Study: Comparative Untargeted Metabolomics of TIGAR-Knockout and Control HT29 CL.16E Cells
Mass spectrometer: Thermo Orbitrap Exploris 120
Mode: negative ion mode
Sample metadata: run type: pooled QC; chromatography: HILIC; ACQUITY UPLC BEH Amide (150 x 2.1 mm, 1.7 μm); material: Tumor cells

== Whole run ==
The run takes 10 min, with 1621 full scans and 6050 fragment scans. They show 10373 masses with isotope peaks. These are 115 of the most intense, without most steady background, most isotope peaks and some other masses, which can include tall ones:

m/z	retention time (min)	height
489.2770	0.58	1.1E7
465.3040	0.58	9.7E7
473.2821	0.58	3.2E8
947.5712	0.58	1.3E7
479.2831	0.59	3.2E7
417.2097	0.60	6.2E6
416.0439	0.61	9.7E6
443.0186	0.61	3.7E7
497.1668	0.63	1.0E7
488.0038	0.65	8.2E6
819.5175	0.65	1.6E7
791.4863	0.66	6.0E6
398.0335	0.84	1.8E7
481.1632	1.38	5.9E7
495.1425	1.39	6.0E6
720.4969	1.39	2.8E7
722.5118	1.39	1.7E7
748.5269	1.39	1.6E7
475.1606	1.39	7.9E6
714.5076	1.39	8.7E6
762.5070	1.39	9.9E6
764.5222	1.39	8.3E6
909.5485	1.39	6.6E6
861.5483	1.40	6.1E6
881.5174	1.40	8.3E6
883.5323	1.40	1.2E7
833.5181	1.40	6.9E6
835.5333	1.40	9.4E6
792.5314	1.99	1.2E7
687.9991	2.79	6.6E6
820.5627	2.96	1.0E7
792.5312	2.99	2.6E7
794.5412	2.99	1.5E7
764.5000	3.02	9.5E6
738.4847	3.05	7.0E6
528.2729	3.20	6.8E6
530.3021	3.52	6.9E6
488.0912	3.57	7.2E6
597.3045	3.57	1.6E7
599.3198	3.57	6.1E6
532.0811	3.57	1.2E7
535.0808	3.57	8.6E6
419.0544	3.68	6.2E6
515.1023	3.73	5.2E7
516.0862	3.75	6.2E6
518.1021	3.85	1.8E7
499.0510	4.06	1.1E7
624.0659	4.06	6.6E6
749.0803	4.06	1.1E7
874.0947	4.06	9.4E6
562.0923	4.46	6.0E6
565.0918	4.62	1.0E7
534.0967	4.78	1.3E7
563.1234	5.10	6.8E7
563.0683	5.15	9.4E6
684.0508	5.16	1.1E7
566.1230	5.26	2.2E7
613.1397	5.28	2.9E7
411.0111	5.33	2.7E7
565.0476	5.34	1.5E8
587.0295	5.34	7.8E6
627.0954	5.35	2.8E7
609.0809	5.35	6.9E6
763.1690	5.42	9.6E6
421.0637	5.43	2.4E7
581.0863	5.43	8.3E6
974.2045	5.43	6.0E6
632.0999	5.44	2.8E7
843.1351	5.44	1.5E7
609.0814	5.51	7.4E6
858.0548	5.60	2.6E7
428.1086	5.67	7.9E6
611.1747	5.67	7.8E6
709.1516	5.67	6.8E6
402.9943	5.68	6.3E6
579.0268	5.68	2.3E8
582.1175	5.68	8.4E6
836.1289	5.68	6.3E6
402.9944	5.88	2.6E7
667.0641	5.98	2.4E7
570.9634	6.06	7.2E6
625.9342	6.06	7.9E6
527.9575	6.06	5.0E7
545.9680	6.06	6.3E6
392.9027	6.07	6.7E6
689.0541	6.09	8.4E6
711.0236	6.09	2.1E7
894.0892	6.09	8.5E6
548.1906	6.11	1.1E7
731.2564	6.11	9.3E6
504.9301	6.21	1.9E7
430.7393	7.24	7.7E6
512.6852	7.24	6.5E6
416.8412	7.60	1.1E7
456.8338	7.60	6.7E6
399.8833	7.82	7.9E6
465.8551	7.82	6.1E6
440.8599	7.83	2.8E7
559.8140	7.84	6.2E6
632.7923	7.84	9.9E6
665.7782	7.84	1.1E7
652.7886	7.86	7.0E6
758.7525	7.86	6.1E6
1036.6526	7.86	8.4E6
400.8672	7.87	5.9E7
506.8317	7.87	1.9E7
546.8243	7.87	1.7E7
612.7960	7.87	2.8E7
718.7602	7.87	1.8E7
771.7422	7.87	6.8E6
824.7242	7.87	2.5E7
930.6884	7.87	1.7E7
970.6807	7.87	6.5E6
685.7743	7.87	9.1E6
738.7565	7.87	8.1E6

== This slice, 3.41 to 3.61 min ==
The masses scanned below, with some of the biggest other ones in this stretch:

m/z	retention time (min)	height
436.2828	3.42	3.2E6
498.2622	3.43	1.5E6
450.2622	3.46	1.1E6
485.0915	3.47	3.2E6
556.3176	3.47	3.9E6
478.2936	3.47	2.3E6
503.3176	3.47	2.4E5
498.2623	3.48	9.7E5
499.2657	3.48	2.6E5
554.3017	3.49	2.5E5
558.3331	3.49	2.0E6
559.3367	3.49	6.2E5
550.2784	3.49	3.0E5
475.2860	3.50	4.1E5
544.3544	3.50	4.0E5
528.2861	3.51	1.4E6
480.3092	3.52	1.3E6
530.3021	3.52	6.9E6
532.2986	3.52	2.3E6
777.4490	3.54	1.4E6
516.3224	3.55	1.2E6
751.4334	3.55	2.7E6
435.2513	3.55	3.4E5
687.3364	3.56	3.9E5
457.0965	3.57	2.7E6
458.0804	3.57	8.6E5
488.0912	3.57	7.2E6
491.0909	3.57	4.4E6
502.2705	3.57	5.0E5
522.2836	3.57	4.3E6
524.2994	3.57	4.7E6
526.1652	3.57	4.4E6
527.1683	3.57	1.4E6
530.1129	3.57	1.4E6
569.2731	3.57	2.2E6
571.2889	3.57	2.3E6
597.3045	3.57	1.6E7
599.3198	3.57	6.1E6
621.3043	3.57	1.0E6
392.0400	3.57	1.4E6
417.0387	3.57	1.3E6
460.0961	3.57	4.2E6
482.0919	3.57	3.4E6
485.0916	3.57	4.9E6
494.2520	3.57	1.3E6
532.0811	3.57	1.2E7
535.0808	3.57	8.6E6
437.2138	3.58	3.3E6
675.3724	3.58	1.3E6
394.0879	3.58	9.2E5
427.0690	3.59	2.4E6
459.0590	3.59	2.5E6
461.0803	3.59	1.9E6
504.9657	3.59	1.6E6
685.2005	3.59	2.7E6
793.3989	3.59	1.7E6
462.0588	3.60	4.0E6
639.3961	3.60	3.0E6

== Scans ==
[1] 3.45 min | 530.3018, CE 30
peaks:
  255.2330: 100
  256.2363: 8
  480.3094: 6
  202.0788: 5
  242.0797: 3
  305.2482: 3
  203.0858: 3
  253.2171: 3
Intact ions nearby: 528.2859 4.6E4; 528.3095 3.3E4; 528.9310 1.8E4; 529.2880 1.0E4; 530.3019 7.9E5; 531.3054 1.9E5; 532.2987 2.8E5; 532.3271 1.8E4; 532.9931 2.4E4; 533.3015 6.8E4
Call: Probably LPC 16:0, C24H50NO7P, as [M+Cl]-. Estimated probability 0.77.
Peak formulas, by exact mass:
  255.2330 = C16H31O2-

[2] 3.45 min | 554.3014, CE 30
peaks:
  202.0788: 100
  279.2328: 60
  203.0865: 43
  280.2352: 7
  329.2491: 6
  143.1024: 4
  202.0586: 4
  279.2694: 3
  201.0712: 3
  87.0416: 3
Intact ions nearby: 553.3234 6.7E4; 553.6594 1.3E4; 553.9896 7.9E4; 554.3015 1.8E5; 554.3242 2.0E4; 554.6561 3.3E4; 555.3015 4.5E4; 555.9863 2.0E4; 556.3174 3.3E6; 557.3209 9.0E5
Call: Unknown.

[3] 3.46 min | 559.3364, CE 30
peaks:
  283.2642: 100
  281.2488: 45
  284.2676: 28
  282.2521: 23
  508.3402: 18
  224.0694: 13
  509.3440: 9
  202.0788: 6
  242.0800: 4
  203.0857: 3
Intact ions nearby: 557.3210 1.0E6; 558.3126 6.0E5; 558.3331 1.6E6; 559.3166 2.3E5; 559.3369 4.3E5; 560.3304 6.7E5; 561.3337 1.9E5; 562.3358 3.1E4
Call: A weak lead: LPC 18:0, C26H54NO7P, [M+Cl]-. What was isolated is the M+1 isotope of that ion. Estimated probability 0.63.

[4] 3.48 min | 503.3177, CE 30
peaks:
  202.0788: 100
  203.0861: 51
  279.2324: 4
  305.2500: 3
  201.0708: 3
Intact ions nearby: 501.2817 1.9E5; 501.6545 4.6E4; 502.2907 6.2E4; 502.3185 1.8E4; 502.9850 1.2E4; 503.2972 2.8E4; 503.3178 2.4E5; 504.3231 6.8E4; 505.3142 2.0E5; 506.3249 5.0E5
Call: Candidate ion formulas, none certain: C33H43O4-, score 0.15.

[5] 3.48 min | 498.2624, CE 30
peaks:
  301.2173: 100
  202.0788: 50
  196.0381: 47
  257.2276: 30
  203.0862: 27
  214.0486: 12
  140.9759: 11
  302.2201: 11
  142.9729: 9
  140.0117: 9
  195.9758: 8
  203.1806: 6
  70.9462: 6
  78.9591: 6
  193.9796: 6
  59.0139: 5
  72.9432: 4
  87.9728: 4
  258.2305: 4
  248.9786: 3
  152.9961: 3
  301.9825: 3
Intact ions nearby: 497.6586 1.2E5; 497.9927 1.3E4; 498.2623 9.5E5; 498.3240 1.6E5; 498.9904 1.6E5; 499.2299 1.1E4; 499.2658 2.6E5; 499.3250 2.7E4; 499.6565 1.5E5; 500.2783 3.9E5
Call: Lipid: LPE 20:5 (C25H42NO7P, [M-H]-).
Peak formulas, by exact mass:
  59.0139 = C2H3O2-
  78.9591 = O3P-
  140.0117 = C2H7NO4P-
  196.0381 = C5H11NO5P-
  203.1806 = C15H23-
  214.0486 = C5H13NO6P-
  257.2276 = C19H29-
  301.2173 = C20H29O2-

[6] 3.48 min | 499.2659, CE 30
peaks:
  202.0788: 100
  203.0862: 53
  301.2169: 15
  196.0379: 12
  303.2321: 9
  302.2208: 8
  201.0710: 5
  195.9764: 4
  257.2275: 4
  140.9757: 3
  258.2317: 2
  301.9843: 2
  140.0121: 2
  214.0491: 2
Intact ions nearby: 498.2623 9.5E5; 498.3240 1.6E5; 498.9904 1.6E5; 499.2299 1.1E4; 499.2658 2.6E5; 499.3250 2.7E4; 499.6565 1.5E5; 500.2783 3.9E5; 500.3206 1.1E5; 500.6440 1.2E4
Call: A weak lead: LPE 20:5, C25H42NO7P, [M-H]-. What was isolated is the M+1 isotope of that ion. Estimated probability 0.64. The spectrum may be mixed.

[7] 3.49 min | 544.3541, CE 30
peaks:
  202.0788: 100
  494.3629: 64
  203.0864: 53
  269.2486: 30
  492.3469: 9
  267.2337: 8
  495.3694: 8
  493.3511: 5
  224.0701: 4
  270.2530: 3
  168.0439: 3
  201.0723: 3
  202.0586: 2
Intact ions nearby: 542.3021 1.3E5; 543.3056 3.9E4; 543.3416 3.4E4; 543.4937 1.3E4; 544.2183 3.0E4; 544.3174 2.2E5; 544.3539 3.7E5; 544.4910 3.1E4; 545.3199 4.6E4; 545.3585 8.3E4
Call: Candidate ion formulas, none certain: C26H56ClNO6P-, score 0.21.

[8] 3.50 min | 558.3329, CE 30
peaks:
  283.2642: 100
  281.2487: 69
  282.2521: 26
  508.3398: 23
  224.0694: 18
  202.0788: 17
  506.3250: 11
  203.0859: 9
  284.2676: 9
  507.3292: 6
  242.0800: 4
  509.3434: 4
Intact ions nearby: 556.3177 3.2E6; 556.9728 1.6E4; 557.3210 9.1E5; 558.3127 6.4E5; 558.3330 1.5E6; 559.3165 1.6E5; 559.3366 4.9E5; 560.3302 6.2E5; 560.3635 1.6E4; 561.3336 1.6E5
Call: A weak lead: LPC 18:0, C26H54NO7P, [M+Cl]-. Estimated probability 0.66.
Peak formulas, by exact mass:
  281.2487 = C18H33O2-
  283.2642 = C18H35O2-

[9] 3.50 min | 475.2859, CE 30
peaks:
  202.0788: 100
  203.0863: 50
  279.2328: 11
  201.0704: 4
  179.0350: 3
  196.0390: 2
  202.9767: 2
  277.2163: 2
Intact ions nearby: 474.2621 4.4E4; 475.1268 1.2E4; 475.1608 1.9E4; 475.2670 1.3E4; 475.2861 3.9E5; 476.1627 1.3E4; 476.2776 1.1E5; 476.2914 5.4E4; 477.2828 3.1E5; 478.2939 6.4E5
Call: Candidate ion formulas, none certain: C31H39O4-, score 0.66. The first would be C31H40O4 as [M-H]-.

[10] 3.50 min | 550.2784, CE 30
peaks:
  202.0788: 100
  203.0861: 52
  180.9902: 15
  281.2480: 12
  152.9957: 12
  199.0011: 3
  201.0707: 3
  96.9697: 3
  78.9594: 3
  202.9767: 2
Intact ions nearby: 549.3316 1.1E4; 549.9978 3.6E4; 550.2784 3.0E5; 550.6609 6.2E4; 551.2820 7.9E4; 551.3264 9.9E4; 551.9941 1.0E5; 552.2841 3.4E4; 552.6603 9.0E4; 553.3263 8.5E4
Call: Formula only (level 4): C25H46NO10P, [M-H]-.
Peak formulas, by exact mass:
  152.9957 = C3H6O5P-
  180.9902 = C4H6O6P-
  281.2480 = C18H33O2-

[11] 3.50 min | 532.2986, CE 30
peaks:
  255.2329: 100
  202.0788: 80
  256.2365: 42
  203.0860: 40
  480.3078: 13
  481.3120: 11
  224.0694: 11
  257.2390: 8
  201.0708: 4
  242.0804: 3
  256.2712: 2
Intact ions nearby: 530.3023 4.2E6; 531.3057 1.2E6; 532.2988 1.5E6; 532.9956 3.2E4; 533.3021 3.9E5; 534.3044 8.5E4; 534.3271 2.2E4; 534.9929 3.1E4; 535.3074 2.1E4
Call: A weak lead: LPC 16:0, C24H50NO7P, [M+Cl]-. What was isolated is the M+2 isotope of that ion. Estimated probability 0.65.

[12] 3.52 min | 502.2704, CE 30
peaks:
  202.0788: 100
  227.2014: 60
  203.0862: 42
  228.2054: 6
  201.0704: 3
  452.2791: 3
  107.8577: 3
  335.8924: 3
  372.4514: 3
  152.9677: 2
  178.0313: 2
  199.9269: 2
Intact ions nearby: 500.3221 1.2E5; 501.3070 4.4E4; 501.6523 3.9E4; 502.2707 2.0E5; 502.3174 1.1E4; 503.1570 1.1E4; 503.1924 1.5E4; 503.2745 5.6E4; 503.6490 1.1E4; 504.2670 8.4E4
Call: Candidate ion formulas, none certain: C21H46NO8P2-, score 0.59; C22H46ClNO7P-, score 0.16.

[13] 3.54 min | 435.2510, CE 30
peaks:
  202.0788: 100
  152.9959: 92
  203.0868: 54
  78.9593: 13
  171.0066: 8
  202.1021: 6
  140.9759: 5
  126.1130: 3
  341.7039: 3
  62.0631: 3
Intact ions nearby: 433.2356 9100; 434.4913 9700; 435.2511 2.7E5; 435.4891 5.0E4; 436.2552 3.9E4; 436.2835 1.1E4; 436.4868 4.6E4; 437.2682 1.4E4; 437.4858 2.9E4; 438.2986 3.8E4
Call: Best ion formula, uncertain: C21H40O7P-. May be an in-source fragment. Estimated probability 0.86.
Peak formulas, by exact mass:
  78.9593 = O3P-
  152.9959 = C3H6O5P-
  171.0066 = C3H8O6P-

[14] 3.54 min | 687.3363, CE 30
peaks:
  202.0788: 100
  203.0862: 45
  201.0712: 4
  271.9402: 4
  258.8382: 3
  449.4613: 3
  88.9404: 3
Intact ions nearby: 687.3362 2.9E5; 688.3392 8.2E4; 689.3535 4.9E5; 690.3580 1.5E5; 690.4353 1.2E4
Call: Candidate ion formulas, none certain: C37H51O12-, score 0.10.

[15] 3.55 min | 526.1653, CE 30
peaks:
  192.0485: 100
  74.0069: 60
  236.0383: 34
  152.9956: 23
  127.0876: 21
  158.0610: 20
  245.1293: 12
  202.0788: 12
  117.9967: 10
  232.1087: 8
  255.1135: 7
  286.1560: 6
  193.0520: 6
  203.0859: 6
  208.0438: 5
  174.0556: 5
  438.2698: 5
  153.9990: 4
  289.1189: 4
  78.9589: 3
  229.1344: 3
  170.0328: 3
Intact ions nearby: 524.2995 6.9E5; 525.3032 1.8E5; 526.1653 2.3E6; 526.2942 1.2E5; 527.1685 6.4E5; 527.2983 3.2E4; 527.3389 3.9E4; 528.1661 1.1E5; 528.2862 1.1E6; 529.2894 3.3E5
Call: Likely formula C26H29N3O7S ([M-H]-, ion C26H28N3O7S-). Estimated probability 0.74.
Peak formulas, by exact mass:
  74.0069 = C2H4NS-
  117.9967 = C3H4NO2S-
  127.0876 = C6H11N2O-
  158.0610 = C10H8NO-
  174.0556 = C10H8NO2-
  192.0485 = C10H10NOS-
  208.0438 = C10H10NO2S-
  232.1087 = C12H14N3O2-
  236.0383 = C11H10NO3S-
  245.1293 = C14H17N2O2-
  255.1135 = C15H15N2O2-
  286.1560 = C16H20N3O2-

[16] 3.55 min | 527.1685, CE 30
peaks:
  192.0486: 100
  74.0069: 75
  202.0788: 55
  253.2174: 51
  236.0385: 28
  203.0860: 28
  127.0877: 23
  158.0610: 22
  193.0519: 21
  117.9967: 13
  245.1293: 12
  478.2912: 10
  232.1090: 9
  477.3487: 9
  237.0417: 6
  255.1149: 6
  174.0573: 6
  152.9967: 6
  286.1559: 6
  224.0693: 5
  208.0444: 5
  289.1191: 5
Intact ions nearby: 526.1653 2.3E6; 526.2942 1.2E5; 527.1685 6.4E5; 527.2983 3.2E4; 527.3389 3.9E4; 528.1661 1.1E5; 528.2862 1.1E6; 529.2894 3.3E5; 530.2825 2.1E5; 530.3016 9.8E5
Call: Likely formula C26H29N3O7S ([M-H]-, ion C26H28N3O7S-). What was isolated is the M+1 isotope of that ion. Estimated probability 0.70.

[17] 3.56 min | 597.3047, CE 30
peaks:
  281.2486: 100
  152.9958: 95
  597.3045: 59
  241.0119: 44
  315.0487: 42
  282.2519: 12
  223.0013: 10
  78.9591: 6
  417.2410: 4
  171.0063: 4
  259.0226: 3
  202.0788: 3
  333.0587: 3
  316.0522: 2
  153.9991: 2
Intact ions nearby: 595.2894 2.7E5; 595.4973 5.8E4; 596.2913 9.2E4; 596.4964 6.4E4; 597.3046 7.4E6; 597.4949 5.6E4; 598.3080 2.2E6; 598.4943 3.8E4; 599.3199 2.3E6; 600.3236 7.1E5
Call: [M-H]- of LPI 18:1, C27H51O12P (rule-based lipid annotation).
Peak formulas, by exact mass:
  78.9591 = O3P-
  152.9958 = C3H6O5P-
  171.0063 = C3H8O6P-
  223.0013 = C6H8O7P-
  241.0119 = C6H10O8P-
  281.2486 = C18H33O2-
  315.0487 = C9H16O10P-
  417.2410 = C21H38O6P-
  597.3045 = C27H50O12P- (precursor)

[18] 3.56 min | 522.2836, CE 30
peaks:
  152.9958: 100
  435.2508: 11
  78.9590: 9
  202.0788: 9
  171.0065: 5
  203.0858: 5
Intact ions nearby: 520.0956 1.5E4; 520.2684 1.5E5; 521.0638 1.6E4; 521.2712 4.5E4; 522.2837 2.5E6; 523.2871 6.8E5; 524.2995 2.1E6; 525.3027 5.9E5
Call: LPS 18:1, C24H46NO9P, [M-H]- (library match). (lysophosphatidylserine).
Peak formulas, by exact mass:
  78.9590 = O3P-
  152.9958 = C3H6O5P-
  171.0065 = C3H8O6P-
  435.2508 = C21H40O7P- loss of C3H5NO2

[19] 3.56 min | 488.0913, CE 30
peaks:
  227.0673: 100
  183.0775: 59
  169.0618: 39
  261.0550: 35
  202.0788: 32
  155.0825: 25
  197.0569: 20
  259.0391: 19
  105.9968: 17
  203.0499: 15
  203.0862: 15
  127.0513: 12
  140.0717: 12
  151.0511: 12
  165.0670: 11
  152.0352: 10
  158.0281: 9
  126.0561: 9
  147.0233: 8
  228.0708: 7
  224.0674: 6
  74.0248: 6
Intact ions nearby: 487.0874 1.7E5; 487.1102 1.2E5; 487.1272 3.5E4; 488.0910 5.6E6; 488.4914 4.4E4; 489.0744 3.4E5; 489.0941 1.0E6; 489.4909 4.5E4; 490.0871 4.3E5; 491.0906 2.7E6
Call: Not annotated.

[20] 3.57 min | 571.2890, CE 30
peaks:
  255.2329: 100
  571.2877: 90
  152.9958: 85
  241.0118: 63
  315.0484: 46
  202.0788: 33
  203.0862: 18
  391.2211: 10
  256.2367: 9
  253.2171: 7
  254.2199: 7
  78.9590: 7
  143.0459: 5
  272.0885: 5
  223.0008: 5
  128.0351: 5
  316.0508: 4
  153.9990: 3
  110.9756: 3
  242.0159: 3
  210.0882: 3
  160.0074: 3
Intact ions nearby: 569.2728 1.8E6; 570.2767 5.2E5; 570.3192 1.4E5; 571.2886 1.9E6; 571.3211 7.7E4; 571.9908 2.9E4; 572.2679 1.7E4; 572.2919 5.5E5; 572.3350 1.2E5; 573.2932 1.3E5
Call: lysophosphatidylinositol; LPI 16:0; C25H49O12P; [M-H]-.
Peak formulas, by exact mass:
  78.9590 = O3P-
  152.9958 = C3H6O5P-
  223.0008 = C6H8O7P-
  241.0118 = C6H10O8P-
  253.2171 = C16H29O2-
  255.2329 = C16H31O2-
  315.0484 = C9H16O10P-
  571.2877 = C25H48O12P- (precursor)

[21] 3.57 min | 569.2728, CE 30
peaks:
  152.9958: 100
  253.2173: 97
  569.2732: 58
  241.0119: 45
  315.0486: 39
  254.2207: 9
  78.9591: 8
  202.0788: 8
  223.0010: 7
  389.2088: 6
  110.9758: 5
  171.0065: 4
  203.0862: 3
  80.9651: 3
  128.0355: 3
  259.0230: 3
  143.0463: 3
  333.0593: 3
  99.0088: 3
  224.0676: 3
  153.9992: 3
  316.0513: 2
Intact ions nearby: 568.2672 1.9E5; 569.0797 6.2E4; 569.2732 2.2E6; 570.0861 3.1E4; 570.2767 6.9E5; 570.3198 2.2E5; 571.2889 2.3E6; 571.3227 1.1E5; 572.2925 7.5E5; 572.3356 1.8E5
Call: [M-H]- of LPI 16:1, C25H47O12P (rule-based lipid annotation).
Peak formulas, by exact mass:
  78.9591 = O3P-
  152.9958 = C3H6O5P-
  223.0010 = C6H8O7P-
  241.0119 = C6H10O8P-
  253.2173 = C16H29O2-
  315.0486 = C9H16O10P-
  389.2088 = C19H34O6P-
  569.2732 = C25H46O12P- (precursor)

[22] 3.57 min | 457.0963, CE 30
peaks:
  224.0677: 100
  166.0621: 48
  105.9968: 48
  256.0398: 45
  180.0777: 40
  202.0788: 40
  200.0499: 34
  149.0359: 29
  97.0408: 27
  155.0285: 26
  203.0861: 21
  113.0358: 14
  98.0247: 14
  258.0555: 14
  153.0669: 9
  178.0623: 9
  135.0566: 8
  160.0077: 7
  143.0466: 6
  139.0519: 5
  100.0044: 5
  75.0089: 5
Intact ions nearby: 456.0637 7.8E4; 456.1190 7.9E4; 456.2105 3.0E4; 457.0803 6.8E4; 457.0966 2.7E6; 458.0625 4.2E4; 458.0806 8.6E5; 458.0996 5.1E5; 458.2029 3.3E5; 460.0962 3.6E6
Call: Unassigned.

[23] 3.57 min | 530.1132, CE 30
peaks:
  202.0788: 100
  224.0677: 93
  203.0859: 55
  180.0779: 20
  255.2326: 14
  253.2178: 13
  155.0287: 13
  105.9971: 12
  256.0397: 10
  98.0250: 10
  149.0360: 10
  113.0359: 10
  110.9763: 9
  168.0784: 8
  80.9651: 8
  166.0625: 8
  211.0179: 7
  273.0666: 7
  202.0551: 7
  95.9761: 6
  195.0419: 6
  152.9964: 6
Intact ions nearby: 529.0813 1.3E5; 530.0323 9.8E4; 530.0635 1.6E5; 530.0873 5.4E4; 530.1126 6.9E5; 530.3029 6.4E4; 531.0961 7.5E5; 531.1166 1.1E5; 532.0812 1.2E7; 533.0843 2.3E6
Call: Candidate ion formulas, none certain: C17H30N3O10P2S-, score 0.58. Assuming C17H30N3O10P2S-: assigned product ions: 253.2178 C16H29O2-, 180.0779 C8H10N3O2-, 168.0784 C7H10N3O2-, 166.0625 C7H8N3O2-, 155.0287 C6H7N2OS-, 152.9964 C3H6O5P-, 149.0360 C7H5N2O2-, 113.0359 C4H5N2O2-, 105.9971 C2H4NO2S-, 98.0250 C4H4NO2-, 80.9651 HO3S-.

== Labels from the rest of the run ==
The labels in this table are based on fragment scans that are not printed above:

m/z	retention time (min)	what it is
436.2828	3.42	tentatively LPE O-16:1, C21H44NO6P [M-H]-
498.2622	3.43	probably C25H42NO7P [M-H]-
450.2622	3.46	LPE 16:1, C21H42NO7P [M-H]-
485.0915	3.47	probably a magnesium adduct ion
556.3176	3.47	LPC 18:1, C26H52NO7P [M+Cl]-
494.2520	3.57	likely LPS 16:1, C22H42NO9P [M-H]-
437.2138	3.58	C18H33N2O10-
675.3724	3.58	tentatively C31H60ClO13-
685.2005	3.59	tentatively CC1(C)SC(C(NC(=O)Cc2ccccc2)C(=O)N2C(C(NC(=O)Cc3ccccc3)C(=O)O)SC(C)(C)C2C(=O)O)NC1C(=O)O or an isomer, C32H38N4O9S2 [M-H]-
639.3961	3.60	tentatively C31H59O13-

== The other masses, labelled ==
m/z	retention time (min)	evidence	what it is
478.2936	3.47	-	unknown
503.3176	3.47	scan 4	unknown
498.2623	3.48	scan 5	LPE 20:5, C25H42NO7P [M-H]-
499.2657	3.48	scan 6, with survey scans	probably an isotope peak of 498.2623
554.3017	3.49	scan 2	unknown
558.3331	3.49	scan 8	tentatively LPC 18:0, C26H54NO7P [M+Cl]-
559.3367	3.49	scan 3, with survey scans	probably an isotope peak of 558.3331
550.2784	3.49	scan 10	probably C25H46NO10P [M-H]-
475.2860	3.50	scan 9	unknown
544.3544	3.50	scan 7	unknown
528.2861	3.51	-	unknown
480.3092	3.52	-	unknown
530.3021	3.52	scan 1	likely LPC 16:0, C24H50NO7P [M+Cl]-
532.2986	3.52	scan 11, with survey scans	probably an isotope peak of 530.3021
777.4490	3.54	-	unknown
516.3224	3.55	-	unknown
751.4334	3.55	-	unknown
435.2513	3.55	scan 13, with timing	C21H40O7P-, probably an in-source fragment of the molecule that gives 522.2836 (putatively LPS 18:1)
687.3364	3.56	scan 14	unknown
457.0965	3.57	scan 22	unknown
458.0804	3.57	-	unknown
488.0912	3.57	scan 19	unknown
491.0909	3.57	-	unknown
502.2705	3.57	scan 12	unknown
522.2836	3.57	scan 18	putatively LPS 18:1, C24H46NO9P [M-H]-
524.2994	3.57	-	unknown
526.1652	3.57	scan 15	probably C26H29N3O7S [M-H]-
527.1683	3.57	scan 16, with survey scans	probably an isotope peak of 526.1652
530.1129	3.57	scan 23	unknown
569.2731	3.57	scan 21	LPI 16:1, C25H47O12P [M-H]-
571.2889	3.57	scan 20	LPI 16:0, C25H49O12P [M-H]-
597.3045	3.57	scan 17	LPI 18:1, C27H51O12P [M-H]-
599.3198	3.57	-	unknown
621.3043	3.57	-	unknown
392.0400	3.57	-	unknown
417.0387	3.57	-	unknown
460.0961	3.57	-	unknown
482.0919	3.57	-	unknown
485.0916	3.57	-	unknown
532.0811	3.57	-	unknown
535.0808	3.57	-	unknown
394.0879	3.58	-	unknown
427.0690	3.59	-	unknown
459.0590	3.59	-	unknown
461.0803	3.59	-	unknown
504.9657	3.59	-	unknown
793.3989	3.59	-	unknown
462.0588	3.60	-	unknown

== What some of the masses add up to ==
- At 3.57 min, 2 masses probably come from one molecule, putatively LPS 18:1 (C24H46NO9P): 522.2836 [M-H]- and 435.2513 fragment.